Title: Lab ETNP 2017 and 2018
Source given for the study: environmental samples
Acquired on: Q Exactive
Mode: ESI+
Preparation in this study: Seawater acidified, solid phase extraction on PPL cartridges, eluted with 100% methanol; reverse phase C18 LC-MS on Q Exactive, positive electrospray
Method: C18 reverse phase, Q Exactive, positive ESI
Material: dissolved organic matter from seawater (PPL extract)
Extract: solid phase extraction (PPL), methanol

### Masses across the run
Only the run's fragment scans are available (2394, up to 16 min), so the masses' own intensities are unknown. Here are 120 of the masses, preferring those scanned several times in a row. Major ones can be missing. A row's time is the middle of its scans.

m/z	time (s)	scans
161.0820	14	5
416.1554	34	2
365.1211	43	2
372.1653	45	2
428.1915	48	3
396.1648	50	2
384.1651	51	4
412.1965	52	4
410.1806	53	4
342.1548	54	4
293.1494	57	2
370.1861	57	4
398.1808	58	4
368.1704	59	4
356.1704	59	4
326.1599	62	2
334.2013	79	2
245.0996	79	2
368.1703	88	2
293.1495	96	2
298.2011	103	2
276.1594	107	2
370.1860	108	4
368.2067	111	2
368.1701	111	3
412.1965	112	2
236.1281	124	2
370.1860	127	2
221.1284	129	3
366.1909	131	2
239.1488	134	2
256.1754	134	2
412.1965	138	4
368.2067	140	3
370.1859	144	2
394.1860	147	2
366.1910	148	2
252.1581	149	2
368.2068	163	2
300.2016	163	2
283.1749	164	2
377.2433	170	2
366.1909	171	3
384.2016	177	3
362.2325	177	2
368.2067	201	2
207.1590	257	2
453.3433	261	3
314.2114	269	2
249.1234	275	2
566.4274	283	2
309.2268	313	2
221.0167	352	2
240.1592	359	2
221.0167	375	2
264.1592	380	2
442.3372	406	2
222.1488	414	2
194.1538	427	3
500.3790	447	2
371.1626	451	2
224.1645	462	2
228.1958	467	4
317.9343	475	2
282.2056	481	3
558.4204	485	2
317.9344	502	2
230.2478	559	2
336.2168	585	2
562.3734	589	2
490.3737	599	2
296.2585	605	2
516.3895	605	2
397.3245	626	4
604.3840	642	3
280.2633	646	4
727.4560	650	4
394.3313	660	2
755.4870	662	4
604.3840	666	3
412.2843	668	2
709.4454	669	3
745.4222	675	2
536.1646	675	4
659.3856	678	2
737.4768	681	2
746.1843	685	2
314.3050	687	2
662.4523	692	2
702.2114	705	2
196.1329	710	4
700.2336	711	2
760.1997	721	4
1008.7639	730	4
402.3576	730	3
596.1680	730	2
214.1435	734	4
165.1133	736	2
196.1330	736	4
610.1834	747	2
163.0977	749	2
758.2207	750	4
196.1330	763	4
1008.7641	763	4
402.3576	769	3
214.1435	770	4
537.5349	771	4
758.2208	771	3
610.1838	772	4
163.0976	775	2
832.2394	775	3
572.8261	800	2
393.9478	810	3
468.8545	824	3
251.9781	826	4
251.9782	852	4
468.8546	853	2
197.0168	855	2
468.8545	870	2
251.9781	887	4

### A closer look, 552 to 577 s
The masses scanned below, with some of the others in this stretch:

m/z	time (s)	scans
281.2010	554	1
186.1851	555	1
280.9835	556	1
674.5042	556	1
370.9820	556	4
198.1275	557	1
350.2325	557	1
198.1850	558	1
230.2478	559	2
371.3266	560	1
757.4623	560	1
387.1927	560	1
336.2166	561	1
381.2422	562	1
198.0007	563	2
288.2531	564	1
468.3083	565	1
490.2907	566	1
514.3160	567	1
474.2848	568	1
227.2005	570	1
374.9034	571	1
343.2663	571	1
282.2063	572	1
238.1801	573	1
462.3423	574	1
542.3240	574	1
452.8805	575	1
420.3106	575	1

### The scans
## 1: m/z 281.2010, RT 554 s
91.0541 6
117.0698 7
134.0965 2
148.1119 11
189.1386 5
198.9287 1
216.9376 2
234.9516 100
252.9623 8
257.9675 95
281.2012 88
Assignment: Small ions: 148.1119 C10H14N+, 117.0698 C9H9+, 91.0541 C7H7+.

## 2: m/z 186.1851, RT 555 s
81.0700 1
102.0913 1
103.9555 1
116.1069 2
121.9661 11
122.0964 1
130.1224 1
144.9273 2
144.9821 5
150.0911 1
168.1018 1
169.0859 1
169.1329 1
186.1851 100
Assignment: Ion formula C11H24NO+; adduct and structure open.

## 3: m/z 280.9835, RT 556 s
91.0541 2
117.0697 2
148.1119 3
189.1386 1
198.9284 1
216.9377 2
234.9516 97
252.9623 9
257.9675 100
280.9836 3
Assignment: Likely inorganic or metal-containing ion.

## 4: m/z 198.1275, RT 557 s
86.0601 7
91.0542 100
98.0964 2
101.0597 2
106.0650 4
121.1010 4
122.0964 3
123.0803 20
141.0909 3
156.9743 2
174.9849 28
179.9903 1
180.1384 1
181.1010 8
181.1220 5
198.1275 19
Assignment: Ion formula C14H16N+; adduct and structure open.
Assigned peaks: 91.0542 C7H7+; 106.0650 C7H8N+ loss of C7H8; 181.1010 C14H13+ loss of NH3; 198.1275 C14H16N+ (precursor)

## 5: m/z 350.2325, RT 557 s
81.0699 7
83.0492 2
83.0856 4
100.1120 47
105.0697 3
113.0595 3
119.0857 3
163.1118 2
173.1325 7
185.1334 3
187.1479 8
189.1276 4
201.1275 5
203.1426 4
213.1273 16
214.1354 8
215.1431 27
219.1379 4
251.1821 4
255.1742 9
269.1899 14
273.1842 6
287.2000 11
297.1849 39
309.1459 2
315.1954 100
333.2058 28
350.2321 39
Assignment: Ion formula C20H32NO4+; adduct and structure open.
Assigned peaks: 81.0699 C6H9+; 173.1325 C13H17+; 187.1479 C14H19+; 201.1275 C14H17O+; 215.1431 C15H19O+; 219.1379 C14H19O2+; 255.1742 C18H23O+; 269.1899 C19H25O+; 273.1842 C18H25O2+ loss of C2H7NO2; 287.2000 C19H27O2+ loss of CH5NO2; 297.1849 C20H25O2+ loss of 2 H2O + NH3; 315.1954 C20H27O3+ loss of H2O + NH3; 333.2058 C20H29O4+ loss of NH3; 350.2321 C20H32NO4+ (precursor)

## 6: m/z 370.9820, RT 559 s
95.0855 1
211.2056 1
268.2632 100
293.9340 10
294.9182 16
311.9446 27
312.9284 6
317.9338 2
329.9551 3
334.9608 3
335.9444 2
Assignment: Likely inorganic or metal-containing ion.

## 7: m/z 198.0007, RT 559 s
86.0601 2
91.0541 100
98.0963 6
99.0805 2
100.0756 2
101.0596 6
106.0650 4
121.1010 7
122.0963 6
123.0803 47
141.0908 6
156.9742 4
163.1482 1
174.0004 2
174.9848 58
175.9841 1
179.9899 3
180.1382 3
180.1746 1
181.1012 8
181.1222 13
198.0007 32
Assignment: Unassigned.

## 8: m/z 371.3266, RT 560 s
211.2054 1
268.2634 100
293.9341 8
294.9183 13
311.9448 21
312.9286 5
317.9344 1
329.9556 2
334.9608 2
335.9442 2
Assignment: Best ion formula, uncertain: C21H43N2O3+.
Assigned peaks: 268.2634 C17H34NO+

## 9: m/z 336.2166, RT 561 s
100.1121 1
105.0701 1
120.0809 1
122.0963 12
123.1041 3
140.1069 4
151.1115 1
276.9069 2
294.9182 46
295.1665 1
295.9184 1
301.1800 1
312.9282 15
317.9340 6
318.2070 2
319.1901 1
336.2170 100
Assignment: Ion formula C19H30NO4+; adduct and structure open. A better scan would help confirm this.

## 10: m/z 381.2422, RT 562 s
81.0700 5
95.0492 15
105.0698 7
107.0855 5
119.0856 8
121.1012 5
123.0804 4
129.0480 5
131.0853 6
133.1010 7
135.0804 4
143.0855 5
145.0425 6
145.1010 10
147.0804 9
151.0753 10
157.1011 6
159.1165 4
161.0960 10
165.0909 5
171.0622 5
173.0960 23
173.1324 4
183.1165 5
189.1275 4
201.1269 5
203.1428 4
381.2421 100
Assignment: Ion formula C25H33O3+; adduct and structure open.
Assigned peaks: 81.0700 C6H9+; 95.0492 C6H7O+; 105.0698 C8H9+; 107.0855 C8H11+; 119.0856 C9H11+; 121.1012 C9H13+; 123.0804 C8H11O+; 131.0853 C10H11+; 133.1010 C10H13+; 135.0804 C9H11O+; 143.0855 C11H11+; 145.1010 C11H13+; 147.0804 C10H11O+; 151.0753 C9H11O2+; 157.1011 C12H13+; 159.1165 C12H15+; 161.0960 C11H13O+; 165.0909 C10H13O2+; 173.0960 C12H13O+; 173.1324 C13H17+; 183.1165 C14H15+; 189.1275 C13H17O+; 201.1269 C14H17O+; 203.1428 C14H19O+; 381.2421 C25H33O3+ (precursor)

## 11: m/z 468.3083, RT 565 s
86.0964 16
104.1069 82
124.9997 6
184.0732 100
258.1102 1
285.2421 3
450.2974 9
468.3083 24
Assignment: LPC 14:0, C22H46NO7P, [M+H]+; lysophosphatidylcholine by its class-specific fragments. Branching and the place of the chain on the backbone are not determined.
Assigned peaks: 86.0964 C5H12N+; 104.1069 C5H14NO+; 124.9997 C2H6O4P+; 184.0732 C5H15NO4P+; 450.2974 C22H45NO6P+ loss of H2O; 468.3083 C22H47NO7P+ (precursor)

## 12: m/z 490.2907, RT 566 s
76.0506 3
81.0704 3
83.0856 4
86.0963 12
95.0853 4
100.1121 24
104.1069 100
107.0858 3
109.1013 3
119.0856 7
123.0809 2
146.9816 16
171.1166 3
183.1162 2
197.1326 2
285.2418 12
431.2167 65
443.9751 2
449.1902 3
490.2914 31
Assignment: Comes out with scan 11, and together they fit one molecule, C22H46NO7P, as [M+H]+ there and [M+Na]+ here. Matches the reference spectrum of LPC 14:0: C22H46NO7P, ion [M+Na]+. The spectrum gives chain length, not branching or attachment site.
Assigned peaks: 86.0963 C5H12N+; 104.1069 C5H14NO+; 146.9816 C2H5NaO4P+; 285.2418 C17H33O3+; 431.2167 C19H37NaO7P+ loss of C3H9N; 490.2914 C22H46NNaO7P+ (precursor)

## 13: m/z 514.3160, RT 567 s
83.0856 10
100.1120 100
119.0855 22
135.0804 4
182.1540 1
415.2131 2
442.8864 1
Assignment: Best ion formula, uncertain: C30H44NO6+.
Assigned peaks: 83.0856 C6H11+; 100.1120 C6H14N+; 119.0855 C9H11+

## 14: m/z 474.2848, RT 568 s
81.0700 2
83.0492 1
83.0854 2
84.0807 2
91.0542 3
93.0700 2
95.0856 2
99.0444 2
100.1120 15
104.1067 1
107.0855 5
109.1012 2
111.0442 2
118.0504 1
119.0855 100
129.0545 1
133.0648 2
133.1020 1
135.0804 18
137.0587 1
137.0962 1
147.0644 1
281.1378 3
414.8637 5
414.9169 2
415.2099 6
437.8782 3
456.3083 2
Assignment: Ion formula C27H40NO6+; adduct and structure open.
Assigned peaks: 100.1120 C6H14N+; 107.0855 C8H11+; 119.0855 C9H11+; 135.0804 C9H11O+

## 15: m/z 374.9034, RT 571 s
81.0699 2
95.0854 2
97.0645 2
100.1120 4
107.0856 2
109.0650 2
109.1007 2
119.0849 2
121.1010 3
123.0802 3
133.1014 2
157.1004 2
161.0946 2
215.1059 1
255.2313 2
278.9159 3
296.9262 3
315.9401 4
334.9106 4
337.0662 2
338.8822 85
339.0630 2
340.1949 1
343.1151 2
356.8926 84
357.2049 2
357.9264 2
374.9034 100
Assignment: Likely inorganic or metal-containing ion.

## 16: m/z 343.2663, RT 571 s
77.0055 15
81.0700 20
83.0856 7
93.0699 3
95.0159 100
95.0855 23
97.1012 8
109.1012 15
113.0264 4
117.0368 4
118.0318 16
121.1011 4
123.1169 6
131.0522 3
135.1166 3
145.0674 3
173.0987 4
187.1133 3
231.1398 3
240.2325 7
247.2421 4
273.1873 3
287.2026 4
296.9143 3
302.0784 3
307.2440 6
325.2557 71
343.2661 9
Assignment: Ion C20H39O2S+, likely [M+H]+ of C20H38O2S; structure open.
Assigned peaks: 77.0055 C2H5OS+; 81.0700 C6H9+; 83.0856 C6H11+; 95.0159 C2H7O2S+; 95.0855 C7H11+; 97.1012 C7H13+; 109.1012 C8H13+; 123.1169 C9H15+; 247.2421 C18H31+; 325.2557 C20H37OS+ loss of H2O; 343.2661 C20H39O2S+ (precursor)
Chance of each structure for C20H38O2S [M+H]+: CCCCCC=CCC=CCCCCCCCCS(=O)CCO (in silico) (18%); not listed (82%)

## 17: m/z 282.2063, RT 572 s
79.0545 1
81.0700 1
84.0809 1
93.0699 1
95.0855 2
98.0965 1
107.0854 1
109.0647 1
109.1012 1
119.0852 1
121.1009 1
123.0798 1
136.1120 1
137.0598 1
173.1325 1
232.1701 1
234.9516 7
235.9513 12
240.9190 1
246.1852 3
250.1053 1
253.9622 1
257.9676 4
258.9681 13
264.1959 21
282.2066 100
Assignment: Best ion formula, uncertain: C16H28NO3+.

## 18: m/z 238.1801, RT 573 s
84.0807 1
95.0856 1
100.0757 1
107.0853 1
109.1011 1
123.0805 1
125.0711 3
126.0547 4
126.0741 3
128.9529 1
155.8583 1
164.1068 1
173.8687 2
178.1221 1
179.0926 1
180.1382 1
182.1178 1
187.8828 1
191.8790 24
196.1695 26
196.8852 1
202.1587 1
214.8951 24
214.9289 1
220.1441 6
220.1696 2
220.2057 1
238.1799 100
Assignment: Best ion formula, uncertain: C14H24NO2+.

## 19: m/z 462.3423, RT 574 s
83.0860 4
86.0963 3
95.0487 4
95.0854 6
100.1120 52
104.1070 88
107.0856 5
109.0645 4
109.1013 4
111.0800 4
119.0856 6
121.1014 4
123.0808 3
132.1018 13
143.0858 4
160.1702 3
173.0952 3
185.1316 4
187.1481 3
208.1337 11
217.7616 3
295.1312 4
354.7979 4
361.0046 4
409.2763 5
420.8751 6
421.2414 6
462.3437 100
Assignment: Likely LDGCC 14:0, CCCCCCCCCCCCCC(=O)OCC(O)COC(OCC[N+](C)(C)C)C(=O)[O-] or a close isomer (C24H47NO7, [M+H]+).
Assigned peaks: 83.0860 C6H11+; 95.0487 C6H7O+; 95.0854 C7H11+; 100.1120 C6H14N+; 104.1070 C5H14NO+; 107.0856 C8H11+; 109.0645 C7H9O+; 109.1013 C8H13+; 111.0800 C7H11O+; 119.0856 C9H11+; 121.1014 C9H13+; 132.1018 C6H14NO2+; 143.0858 C11H11+; 185.1316 C14H17+; 208.1337 C12H18NO2+; 462.3437 C24H48NO7+ (precursor)
Chance of each structure for C24H47NO7 [M+H]+: LDGCC 14:0, CCCCCCCCCCCCCC(=O)OCC(O)COC(OCC[N+](C)(C)C)C(=O)[O-] (43%); not listed (57%)

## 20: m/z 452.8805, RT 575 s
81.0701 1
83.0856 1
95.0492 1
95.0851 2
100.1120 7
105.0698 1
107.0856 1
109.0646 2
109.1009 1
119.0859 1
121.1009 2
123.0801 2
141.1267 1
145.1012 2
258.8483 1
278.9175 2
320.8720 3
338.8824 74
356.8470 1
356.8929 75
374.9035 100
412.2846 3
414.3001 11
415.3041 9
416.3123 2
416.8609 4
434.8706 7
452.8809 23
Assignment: Likely inorganic or metal-containing ion.

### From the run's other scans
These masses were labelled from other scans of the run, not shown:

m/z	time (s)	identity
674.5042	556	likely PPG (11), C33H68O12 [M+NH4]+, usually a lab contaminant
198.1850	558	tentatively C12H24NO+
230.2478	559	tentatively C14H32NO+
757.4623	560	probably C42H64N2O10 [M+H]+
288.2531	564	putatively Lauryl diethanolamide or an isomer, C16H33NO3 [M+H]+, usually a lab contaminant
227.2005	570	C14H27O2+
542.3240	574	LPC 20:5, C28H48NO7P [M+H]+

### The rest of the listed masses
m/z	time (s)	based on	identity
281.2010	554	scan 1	no label
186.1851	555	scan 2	probably C11H24NO+
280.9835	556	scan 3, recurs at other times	probably an inorganic or metal-containing ion (perhaps background, or a peak's tail)
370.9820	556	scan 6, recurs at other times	probably an inorganic or metal-containing ion (perhaps background, or a peak's tail)
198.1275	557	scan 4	C14H16N+
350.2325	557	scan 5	C20H32NO4+
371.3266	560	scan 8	tentatively C21H43N2O3+
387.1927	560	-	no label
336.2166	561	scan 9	probably C19H30NO4+
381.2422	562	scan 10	C25H33O3+
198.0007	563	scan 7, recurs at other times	no label (perhaps background, or a peak's tail)
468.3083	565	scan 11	LPC 14:0, C22H46NO7P [M+H]+
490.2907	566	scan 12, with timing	probably [M+Na]+ of the molecule that gives 468.3083 (LPC 14:0)
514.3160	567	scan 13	tentatively C30H44NO6+
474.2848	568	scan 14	C27H40NO6+
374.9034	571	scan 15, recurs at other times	probably an inorganic or metal-containing ion (perhaps background, or a peak's tail)
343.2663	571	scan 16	probably C20H38O2S [M+H]+
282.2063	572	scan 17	tentatively C16H28NO3+
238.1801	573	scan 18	tentatively C14H24NO2+
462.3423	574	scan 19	likely LDGCC 14:0 or an isomer, C24H47NO7 [M+H]+
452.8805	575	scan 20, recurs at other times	probably an inorganic or metal-containing ion (perhaps background, or a peak's tail)
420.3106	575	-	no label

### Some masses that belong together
- At 565 s, 2 masses probably come from one molecule, LPC 14:0 (C22H46NO7P): 468.3083 [M+H]+ and 490.2907 [M+Na]+.